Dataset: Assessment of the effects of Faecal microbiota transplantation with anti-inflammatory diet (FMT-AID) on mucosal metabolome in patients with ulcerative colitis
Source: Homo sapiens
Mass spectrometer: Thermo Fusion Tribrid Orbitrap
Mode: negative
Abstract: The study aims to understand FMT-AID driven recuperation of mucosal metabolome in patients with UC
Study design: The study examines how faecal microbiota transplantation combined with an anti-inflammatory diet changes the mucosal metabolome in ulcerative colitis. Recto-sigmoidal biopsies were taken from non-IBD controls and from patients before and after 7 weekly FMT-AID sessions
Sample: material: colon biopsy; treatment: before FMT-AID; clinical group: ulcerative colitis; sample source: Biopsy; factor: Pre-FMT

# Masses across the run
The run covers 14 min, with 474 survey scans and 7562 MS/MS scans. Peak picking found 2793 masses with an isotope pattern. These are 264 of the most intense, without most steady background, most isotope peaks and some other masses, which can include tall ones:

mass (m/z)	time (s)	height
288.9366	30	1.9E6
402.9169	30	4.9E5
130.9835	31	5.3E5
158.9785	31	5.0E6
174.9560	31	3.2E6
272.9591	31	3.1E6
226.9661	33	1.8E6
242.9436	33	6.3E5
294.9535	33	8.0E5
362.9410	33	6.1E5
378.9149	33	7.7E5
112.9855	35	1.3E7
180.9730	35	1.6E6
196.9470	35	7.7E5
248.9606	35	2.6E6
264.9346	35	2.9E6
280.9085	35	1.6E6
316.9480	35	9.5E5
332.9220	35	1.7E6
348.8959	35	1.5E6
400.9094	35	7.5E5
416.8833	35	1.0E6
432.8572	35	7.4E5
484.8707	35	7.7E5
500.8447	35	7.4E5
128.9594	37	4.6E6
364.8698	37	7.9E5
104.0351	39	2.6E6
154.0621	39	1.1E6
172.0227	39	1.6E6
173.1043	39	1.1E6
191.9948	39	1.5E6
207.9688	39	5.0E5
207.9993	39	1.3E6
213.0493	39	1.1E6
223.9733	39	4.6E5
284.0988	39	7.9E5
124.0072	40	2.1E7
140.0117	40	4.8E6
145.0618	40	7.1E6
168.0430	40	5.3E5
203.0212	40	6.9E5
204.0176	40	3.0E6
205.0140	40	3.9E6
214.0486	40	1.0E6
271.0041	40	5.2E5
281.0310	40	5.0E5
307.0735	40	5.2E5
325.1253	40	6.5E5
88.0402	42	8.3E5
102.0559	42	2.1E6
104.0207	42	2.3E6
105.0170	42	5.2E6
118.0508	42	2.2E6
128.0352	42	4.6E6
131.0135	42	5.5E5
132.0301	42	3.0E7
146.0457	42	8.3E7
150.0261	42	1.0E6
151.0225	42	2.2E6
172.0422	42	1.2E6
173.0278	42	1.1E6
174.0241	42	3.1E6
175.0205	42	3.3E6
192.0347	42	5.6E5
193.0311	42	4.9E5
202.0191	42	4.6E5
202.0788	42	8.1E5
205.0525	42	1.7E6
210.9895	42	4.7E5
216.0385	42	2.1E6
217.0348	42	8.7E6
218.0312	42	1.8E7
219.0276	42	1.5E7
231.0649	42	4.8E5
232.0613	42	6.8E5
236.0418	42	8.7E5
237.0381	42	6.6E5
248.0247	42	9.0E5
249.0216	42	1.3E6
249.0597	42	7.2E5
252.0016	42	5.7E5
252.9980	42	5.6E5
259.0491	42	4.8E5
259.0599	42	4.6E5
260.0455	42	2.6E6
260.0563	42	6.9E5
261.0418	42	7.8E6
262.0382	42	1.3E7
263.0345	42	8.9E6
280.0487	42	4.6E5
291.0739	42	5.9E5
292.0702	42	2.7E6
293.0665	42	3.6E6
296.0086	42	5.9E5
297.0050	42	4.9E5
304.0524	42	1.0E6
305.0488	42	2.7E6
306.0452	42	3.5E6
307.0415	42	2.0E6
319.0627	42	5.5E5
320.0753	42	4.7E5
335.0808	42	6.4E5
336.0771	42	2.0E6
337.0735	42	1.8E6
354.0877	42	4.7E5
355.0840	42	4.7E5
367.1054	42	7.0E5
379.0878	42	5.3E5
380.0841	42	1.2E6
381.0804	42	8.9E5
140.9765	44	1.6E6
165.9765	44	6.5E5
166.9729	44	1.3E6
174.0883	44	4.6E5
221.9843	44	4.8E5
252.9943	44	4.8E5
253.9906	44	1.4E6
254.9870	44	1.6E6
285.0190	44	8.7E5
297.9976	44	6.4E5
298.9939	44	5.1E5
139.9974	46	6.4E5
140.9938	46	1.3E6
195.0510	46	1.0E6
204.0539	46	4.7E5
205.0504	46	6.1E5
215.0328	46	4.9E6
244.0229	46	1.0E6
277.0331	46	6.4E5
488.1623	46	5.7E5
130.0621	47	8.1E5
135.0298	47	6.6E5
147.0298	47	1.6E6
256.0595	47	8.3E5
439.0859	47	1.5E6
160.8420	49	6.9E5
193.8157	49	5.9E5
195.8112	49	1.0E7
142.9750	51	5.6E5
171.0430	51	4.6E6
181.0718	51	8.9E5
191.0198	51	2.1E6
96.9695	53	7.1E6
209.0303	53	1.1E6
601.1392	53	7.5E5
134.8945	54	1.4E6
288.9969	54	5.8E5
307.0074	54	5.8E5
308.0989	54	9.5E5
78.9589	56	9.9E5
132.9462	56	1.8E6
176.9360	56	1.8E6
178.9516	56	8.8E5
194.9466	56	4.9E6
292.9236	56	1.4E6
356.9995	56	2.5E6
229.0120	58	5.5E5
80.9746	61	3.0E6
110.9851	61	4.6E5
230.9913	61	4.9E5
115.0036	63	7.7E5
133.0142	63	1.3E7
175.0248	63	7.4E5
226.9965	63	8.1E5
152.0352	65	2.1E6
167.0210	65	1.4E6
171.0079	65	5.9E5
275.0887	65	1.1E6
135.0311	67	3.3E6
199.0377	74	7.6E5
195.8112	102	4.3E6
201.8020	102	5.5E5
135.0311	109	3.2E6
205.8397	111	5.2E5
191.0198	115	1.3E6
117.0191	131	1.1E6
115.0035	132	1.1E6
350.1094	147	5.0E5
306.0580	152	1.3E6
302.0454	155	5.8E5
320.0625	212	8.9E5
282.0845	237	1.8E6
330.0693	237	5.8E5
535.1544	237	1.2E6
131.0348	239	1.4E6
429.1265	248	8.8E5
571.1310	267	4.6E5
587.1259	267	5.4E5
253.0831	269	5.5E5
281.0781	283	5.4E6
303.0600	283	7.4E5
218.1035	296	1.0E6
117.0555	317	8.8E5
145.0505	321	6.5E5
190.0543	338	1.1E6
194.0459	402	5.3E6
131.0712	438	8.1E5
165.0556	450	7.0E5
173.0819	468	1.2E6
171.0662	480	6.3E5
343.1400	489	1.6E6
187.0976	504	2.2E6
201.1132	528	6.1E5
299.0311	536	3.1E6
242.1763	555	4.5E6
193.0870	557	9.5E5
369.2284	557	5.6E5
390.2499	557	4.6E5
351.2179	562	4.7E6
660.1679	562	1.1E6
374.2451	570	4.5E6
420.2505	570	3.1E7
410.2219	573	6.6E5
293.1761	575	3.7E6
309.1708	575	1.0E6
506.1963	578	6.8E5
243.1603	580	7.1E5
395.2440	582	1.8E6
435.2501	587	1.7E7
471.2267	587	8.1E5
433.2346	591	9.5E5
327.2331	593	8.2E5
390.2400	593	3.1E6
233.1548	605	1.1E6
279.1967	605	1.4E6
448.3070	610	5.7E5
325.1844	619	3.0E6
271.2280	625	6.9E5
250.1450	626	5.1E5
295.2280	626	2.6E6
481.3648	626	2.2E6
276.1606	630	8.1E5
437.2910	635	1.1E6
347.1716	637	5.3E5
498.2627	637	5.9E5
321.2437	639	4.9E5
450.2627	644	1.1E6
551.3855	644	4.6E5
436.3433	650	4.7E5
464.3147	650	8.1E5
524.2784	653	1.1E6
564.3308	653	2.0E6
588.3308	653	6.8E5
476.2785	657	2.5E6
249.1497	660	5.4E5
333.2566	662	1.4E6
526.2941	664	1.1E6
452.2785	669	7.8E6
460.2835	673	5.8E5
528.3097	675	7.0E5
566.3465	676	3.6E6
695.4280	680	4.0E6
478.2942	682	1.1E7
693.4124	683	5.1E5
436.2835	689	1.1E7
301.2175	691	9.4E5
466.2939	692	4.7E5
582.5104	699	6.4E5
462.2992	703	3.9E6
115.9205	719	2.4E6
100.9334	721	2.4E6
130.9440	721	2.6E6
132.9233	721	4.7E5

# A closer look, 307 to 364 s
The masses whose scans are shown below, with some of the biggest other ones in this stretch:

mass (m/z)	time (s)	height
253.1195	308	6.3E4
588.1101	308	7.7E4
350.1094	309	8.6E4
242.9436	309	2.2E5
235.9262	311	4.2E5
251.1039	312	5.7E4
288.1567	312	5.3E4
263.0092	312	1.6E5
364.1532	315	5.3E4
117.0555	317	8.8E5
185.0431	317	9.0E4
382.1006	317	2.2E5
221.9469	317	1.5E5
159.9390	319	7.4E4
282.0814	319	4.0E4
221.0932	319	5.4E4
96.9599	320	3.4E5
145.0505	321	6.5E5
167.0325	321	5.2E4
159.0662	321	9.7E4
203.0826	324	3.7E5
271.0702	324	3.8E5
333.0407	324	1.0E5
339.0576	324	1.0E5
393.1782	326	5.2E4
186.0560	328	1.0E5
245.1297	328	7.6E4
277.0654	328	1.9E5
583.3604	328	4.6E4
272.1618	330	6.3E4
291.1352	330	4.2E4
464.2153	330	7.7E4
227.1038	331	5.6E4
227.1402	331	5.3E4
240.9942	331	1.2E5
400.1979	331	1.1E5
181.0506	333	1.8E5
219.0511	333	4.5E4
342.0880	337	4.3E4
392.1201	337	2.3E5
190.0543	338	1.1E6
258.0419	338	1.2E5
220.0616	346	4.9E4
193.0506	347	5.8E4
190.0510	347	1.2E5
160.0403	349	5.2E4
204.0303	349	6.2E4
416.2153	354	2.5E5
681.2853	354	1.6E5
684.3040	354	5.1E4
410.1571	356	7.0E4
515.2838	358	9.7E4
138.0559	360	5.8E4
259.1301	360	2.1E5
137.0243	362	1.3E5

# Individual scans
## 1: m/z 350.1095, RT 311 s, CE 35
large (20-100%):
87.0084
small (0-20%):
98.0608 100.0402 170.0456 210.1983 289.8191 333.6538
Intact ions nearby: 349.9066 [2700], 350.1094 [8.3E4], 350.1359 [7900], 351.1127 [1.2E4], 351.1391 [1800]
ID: Likely formula C13H21NO10 ([M-H]-, ion C13H20NO10-). (p = 0.95).
Ranked candidates for C13H21NO10 [M-H]-: N-Acetyl-9-O-acetylneuraminic acid, CC(=O)NC1C(O)CC(O)(C(=O)O)OC1C(O)C(O)COC(C)=O 47%; 7-O-Acetyl-N-acetylneuraminic acid, CC(=O)NC1C(O)CC(O)(C(=O)O)OC1C(OC(C)=O)C(O)CO 10%; CC(=O)NC(C(O)CC(=O)C(=O)O)C(O)C(O)C(O)COC(C)=O 5%; CC(=O)NC1C(O)CC(O)(C(=O)O)OC1C(O)C(CO)OC(C)=O 4%; CC(=O)NC1C(OC(C)=O)CC(O)(C(=O)O)OC1C(O)C(O)CO 3%; none of these 31%
Fragment ions: m/z 87.0084 C3H3O3-; m/z 98.0608 C5H8NO-; m/z 100.0402 C4H6NO2-; m/z 170.0456 C7H8NO4-

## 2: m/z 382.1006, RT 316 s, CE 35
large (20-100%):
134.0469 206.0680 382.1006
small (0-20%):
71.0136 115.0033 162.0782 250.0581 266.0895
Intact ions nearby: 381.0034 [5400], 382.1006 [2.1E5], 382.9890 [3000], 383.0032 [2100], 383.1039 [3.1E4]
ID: [M-H]-, C14H17N5O8, OC(=O)C(CC(=O)O)Nc1ncnc2c1ncn2C1OC(CO)C(O)C1O, S-N6-succinyladenosine [level 2].
Fragment ions: m/z 71.0136 C3H3O2-; m/z 115.0033 C4H3O4-; m/z 134.0469 C5H4N5- deprotonated adenine; m/z 162.0782 C7H8N5-; m/z 206.0680 C8H8N5O2-; m/z 250.0581 C9H8N5O4-; m/z 266.0895 C10H12N5O4-; m/z 382.1006 C14H16N5O8- (precursor)

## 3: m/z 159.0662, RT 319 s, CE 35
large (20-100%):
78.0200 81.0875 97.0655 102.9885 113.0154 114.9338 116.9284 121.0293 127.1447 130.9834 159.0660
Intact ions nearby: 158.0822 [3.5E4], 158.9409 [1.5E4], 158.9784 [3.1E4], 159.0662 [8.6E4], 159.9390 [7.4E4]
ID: Best ion formula, uncertain: C7H11O4-. This scan alone may not settle the call. Much of the strong signal is not assigned to this ion.

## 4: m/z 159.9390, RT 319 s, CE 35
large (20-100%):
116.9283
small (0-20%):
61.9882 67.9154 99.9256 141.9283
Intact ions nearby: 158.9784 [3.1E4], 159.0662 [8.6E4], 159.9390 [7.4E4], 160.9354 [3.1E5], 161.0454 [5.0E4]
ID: Reads as inorganic or metal-containing ion. (p = 0.80)

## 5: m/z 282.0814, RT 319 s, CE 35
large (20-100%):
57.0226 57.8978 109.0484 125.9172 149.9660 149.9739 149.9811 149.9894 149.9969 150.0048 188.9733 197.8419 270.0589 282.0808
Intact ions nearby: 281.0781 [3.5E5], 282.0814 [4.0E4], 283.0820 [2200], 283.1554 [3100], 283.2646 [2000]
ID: The ion is C12H13N2O6-. What was isolated is the M+1 isotope of that ion.

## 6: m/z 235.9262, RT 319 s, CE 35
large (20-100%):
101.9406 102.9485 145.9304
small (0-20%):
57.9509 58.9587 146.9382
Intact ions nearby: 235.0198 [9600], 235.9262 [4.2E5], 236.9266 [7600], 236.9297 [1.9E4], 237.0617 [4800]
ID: Reads as inorganic or metal-containing ion. (p = 0.80)

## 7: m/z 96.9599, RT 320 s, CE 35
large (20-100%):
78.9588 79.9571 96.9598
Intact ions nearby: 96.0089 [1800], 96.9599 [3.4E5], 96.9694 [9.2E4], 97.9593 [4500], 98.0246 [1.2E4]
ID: Reads as inorganic or metal-containing ion. (p = 0.65)

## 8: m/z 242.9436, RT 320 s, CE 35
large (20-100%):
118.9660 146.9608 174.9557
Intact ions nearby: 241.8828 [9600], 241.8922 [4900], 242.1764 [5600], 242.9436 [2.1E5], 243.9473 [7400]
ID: Reads as inorganic or metal-containing ion. This scan alone may not settle the call. (p = 0.78)

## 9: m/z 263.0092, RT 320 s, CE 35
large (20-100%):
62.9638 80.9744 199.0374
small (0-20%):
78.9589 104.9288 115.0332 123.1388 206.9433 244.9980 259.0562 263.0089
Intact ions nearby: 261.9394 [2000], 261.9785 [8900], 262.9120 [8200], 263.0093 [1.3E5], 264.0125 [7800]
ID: Best ion formula, uncertain: C5H13O8P2-. (p = 0.89).
Fragment ions: m/z 78.9589 O3P-; m/z 80.9744 H2O3P-; m/z 244.9980 C5H11O7P2-; m/z 263.0089 C5H13O8P2- (precursor)

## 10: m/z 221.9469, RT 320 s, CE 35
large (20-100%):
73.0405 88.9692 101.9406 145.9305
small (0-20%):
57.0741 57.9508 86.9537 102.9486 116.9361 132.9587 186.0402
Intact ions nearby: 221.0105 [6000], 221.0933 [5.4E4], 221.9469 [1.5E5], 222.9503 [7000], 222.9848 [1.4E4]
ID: Reads as inorganic or metal-containing ion. (p = 0.80)

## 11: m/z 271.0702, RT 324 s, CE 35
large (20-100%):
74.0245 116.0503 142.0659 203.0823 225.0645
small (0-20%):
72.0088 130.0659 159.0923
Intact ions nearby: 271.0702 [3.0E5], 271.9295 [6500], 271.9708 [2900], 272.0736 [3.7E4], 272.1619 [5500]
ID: The ion is C12H12N2NaO4-. Another ion of the same compound would help confirm this. (p = 0.98).
Fragment ions: m/z 74.0245 C2H4NO2-; m/z 116.0503 C8H6N-; m/z 130.0659 C9H8N-; m/z 142.0659 C10H8N-; m/z 159.0923 C10H11N2-; m/z 203.0823 C11H11N2O2-; m/z 225.0645 C11H10N2NaO2-

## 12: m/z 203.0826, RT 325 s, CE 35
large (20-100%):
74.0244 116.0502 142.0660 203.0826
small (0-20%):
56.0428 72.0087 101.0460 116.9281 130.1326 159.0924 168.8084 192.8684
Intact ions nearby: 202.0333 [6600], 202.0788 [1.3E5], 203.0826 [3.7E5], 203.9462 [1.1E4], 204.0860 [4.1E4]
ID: Appears at about the same time as scan 11, which has this ion among its fragments, so it may be a piece formed before the scan. Without that clue: C11H12N2O2, seen as [M-H]-. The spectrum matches Tryptophan, NC(Cc1c[nH]c2ccccc12)C(=O)O (MSI level 2).
Fragment ions: m/z 72.0087 C2H2NO2-; m/z 74.0244 C2H4NO2- glycinate; m/z 116.0502 C8H6N-; m/z 142.0660 C10H8N-; m/z 159.0924 C10H11N2-; m/z 203.0826 C11H11N2O2- (precursor)

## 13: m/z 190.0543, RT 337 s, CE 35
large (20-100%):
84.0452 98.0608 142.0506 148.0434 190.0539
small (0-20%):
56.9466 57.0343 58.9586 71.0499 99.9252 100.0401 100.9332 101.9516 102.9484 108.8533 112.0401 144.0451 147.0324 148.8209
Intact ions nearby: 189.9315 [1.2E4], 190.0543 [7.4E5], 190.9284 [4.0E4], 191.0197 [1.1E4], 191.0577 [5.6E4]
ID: Level 2: N-acetyl-dl-methionine | C7H13NO3S | [M-H]- | CC(O)=NC(CCSC)C(=O)O A positional isomer or stereoisomer could give the same spectrum.
Fragment ions: m/z 57.0343 C3H5O-; m/z 84.0452 C4H6NO-; m/z 98.0608 C5H8NO-; m/z 100.0401 C4H6NO2-; m/z 112.0401 C5H6NO2-; m/z 142.0506 C6H8NO3-; m/z 148.0434 C5H10NO2S-; m/z 190.0539 C7H12NO3S- (precursor)

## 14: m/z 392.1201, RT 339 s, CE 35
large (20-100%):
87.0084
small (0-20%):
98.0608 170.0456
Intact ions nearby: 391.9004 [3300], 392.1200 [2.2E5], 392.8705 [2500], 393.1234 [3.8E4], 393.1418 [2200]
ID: Likely formula C15H23NO11 ([M-H]-, ion C15H22NO11-). (p = 0.92). Likely class: Organooxygen compounds.
Ranked candidates for C15H23NO11 [M-H]-: CC(=O)NC1C(O)CC(O)(C(=O)O)OC1C(O)C(COC(C)=O)OC(C)=O 18%; CC(=O)NC1C(O)CC(O)(C(=O)O)OC1C(OC(C)=O)C(O)COC(C)=O 12%; CC(=O)NC(C(O)CC(=O)C(=O)O)C(O)C(OC(C)=O)C(O)COC(C)=O 3%; none of these 67%
Fragment ions: m/z 87.0084 C3H3O3-; m/z 98.0608 C5H8NO-; m/z 170.0456 C7H8NO4-

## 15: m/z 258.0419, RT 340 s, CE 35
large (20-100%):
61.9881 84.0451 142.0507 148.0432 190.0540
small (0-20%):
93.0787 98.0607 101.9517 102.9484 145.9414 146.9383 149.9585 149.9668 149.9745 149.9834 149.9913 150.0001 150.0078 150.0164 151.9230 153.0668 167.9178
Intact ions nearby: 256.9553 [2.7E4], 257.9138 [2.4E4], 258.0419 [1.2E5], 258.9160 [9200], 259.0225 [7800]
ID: Appears at about the same time as scan 13, and the two masses fit one molecule, C7H13NO3S, as [M-H]- there and [M-H+HCOONa]- here. So this ion is probably C8H13NNaO5S-.
Fragment ions: m/z 84.0451 C4H6NO-; m/z 98.0607 C5H8NO-; m/z 142.0507 C6H8NO3-; m/z 148.0432 C5H10NO2S-; m/z 149.9834 CH5NNaO4S-; m/z 150.0001 C5H5NNaOS-; m/z 150.0164 C5H5NNaO3-; m/z 190.0540 C7H12NO3S-

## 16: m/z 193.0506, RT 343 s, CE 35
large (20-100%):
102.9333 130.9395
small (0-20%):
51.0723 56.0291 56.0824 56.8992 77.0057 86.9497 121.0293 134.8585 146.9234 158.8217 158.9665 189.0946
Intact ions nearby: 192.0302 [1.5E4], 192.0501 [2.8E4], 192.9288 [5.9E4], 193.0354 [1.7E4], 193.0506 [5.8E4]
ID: Best ion formula, uncertain: C10H9O4-. Much of the strong signal is not assigned to this ion. The spectrum may be mixed.

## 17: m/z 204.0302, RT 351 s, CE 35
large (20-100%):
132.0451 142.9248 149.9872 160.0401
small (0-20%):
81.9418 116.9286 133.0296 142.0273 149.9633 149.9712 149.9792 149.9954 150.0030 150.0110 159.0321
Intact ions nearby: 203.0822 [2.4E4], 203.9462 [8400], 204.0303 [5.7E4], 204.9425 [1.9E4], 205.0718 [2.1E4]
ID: Likely formula C10H7NO4 ([M-H]-, ion C10H6NO4-). (p = 0.96).
Fragment ions: m/z 132.0451 C8H6NO-; m/z 133.0296 C8H5O2-; m/z 159.0321 C9H5NO2-•; m/z 160.0401 C9H6NO2-

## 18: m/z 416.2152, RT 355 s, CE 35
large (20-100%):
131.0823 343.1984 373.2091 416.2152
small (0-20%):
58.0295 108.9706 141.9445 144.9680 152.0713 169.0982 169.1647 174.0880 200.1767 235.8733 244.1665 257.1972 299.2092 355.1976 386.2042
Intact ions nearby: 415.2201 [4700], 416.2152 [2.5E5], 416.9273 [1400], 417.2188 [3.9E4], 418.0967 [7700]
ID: Likely formula C17H31N5O7 ([M-H]-, ion C17H30N5O7-). (p = 0.99).
Fragment ions: m/z 58.0295 C2H4NO-; m/z 131.0823 C5H11N2O2-; m/z 152.0713 C8H10NO2-; m/z 174.0880 C6H12N3O3-; m/z 200.1767 C10H22N3O-; m/z 244.1665 C11H22N3O3-; m/z 257.1972 C12H25N4O2-; m/z 343.1984 C15H27N4O5-; m/z 355.1976 C16H27N4O5-; m/z 373.2091 C16H29N4O6-; m/z 386.2042 C16H28N5O6-; m/z 416.2152 C17H30N5O7- (precursor)

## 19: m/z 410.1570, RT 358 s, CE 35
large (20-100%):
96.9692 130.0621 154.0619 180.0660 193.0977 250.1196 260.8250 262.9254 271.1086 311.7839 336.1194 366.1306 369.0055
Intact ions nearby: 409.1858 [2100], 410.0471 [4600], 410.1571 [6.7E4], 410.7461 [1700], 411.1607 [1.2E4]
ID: The ion is C18H24N3O8-. (p = 1.00).
Fragment ions: m/z 130.0621 C4H8N3O2-; m/z 154.0619 C6H8N3O2-; m/z 180.0660 C9H10NO3-; m/z 193.0977 C10H13N2O2-; m/z 250.1196 C12H16N3O3-; m/z 271.1086 C15H15N2O3-; m/z 336.1194 C15H18N3O6-; m/z 366.1306 C16H20N3O7-

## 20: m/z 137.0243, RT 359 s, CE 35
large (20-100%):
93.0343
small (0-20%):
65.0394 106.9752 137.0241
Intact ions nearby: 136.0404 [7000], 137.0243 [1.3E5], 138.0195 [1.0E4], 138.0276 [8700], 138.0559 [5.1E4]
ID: Likely formula C7H6O3 ([M-H]-, ion C7H5O3-). (p = 0.98).
Ranked candidates for C7H6O3 [M-H]-: Salicylic acid, O=C(O)c1ccccc1O 41%; 4-Hydroxybenzoic acid, O=C(O)c1ccc(O)cc1 10%; 3-(furan-3-yl)prop-2-enoic acid, O=C(O)C=Cc1ccoc1 4%; none of these 45%
Fragment ions: m/z 93.0343 C6H5O-; m/z 137.0241 C7H5O3- (precursor)

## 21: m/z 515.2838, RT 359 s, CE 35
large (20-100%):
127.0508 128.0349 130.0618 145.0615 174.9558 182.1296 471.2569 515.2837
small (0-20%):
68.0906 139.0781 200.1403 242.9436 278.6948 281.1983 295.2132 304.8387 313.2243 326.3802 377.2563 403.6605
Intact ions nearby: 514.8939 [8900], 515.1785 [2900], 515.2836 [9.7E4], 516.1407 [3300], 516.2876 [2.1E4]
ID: Likely formula C22H40N6O8 ([M-H]-, ion C22H39N6O8-). (p = 0.97). Likely class: Carboxylic acids and derivatives.
Fragment ions: m/z 127.0508 C5H7N2O2-; m/z 128.0349 C5H6NO3-; m/z 130.0618 C4H8N3O2-; m/z 145.0615 C5H9N2O3-; m/z 182.1296 C9H16N3O-; m/z 200.1403 C9H18N3O2-; m/z 281.1983 C14H25N4O2-; m/z 295.2132 C15H27N4O2-; m/z 313.2243 C15H29N4O3-; m/z 471.2569 C20H35N6O7-; m/z 515.2837 C22H39N6O8- (precursor)

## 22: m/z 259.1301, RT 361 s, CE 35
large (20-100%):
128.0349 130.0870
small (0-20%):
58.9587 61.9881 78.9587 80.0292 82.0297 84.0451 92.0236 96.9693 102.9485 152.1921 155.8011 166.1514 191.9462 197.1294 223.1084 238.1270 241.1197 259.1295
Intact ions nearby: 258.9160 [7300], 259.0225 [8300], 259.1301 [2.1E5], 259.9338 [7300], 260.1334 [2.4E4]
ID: The ion is C11H19N2O5-. (p = 1.00).
Fragment ions: m/z 82.0297 C4H4NO-; m/z 84.0451 C4H6NO-; m/z 128.0349 C5H6NO3-; m/z 130.0870 C6H12NO2-; m/z 197.1294 C10H17N2O2-; m/z 223.1084 C11H15N2O3-; m/z 241.1197 C11H17N2O4-; m/z 259.1295 C11H19N2O5- (precursor)

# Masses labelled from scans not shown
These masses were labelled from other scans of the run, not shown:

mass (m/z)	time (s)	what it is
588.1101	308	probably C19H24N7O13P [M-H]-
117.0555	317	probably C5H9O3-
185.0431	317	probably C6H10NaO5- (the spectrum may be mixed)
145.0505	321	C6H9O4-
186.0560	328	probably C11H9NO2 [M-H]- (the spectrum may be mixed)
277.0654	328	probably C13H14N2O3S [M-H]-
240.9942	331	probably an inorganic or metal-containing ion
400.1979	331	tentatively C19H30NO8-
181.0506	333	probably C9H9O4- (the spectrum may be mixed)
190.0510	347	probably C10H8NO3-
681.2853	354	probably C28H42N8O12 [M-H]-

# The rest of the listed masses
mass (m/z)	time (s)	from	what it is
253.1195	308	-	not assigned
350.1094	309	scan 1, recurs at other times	probably C13H21NO10 [M-H]- (perhaps background, or a peak's tail)
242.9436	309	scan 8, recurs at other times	probably an inorganic or metal-containing ion (perhaps background, or a peak's tail)
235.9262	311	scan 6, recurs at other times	probably an inorganic or metal-containing ion (perhaps background, or a peak's tail)
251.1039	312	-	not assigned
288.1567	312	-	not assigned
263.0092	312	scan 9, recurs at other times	tentatively C5H13O8P2- (perhaps background, or a peak's tail)
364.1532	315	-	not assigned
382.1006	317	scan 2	putatively S-N6-succinyladenosine, C14H17N5O8 [M-H]-
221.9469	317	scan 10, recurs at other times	probably an inorganic or metal-containing ion (perhaps background, or a peak's tail)
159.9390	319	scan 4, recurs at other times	probably an inorganic or metal-containing ion (perhaps background, or a peak's tail)
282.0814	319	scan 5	perhaps an isotope peak of C12H13N2O6-
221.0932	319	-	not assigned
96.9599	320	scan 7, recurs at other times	probably an inorganic or metal-containing ion (perhaps background, or a peak's tail)
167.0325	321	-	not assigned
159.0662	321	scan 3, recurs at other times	tentatively C7H11O4- (the spectrum may be mixed) (perhaps background, or a peak's tail)
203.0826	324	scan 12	putatively Tryptophan, C11H12N2O2 [M-H]-
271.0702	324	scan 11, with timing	probably [M-H+HCOONa]- of the molecule that gives 203.0826 (putatively Tryptophan)
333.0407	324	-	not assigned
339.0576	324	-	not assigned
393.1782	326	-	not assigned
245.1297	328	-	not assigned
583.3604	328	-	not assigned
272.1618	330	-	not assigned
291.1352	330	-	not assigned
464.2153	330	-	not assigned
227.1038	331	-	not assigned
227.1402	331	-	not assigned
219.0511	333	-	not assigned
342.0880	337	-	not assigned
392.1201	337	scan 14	probably C15H23NO11 [M-H]-
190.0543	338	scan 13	putatively N-acetyl-dl-methionine, C7H13NO3S [M-H]-
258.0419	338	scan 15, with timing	probably [M-H+HCOONa]- of the molecule that gives 190.0543 (putatively N-acetyl-dl-methionine)
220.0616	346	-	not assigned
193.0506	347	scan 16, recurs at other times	tentatively C10H9O4- (the spectrum may be mixed) (perhaps background, or a peak's tail)
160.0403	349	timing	probably an in-source fragment of the molecule that gives 204.0303 (C10H7NO4)
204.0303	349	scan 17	probably C10H7NO4 [M-H]-
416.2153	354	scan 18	probably C17H31N5O7 [M-H]-
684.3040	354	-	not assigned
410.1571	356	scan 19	C18H24N3O8-
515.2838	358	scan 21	probably C22H40N6O8 [M-H]-
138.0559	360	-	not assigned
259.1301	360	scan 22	C11H19N2O5-
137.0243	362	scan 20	probably C7H6O3 [M-H]-

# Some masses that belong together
- At 324 s, 2 masses probably come from one molecule, putatively Tryptophan (C11H12N2O2): 203.0826 [M-H]- and 271.0702 [M-H+HCOONa]-.
- At 338 s, 2 masses probably come from one molecule, putatively N-acetyl-dl-methionine (C7H13NO3S): 190.0543 [M-H]- and 258.0419 [M-H+HCOONa]-.
- At 349 s, 2 masses probably come from one molecule, C10H7NO4: 204.0303 [M-H]- and 160.0403 fragment.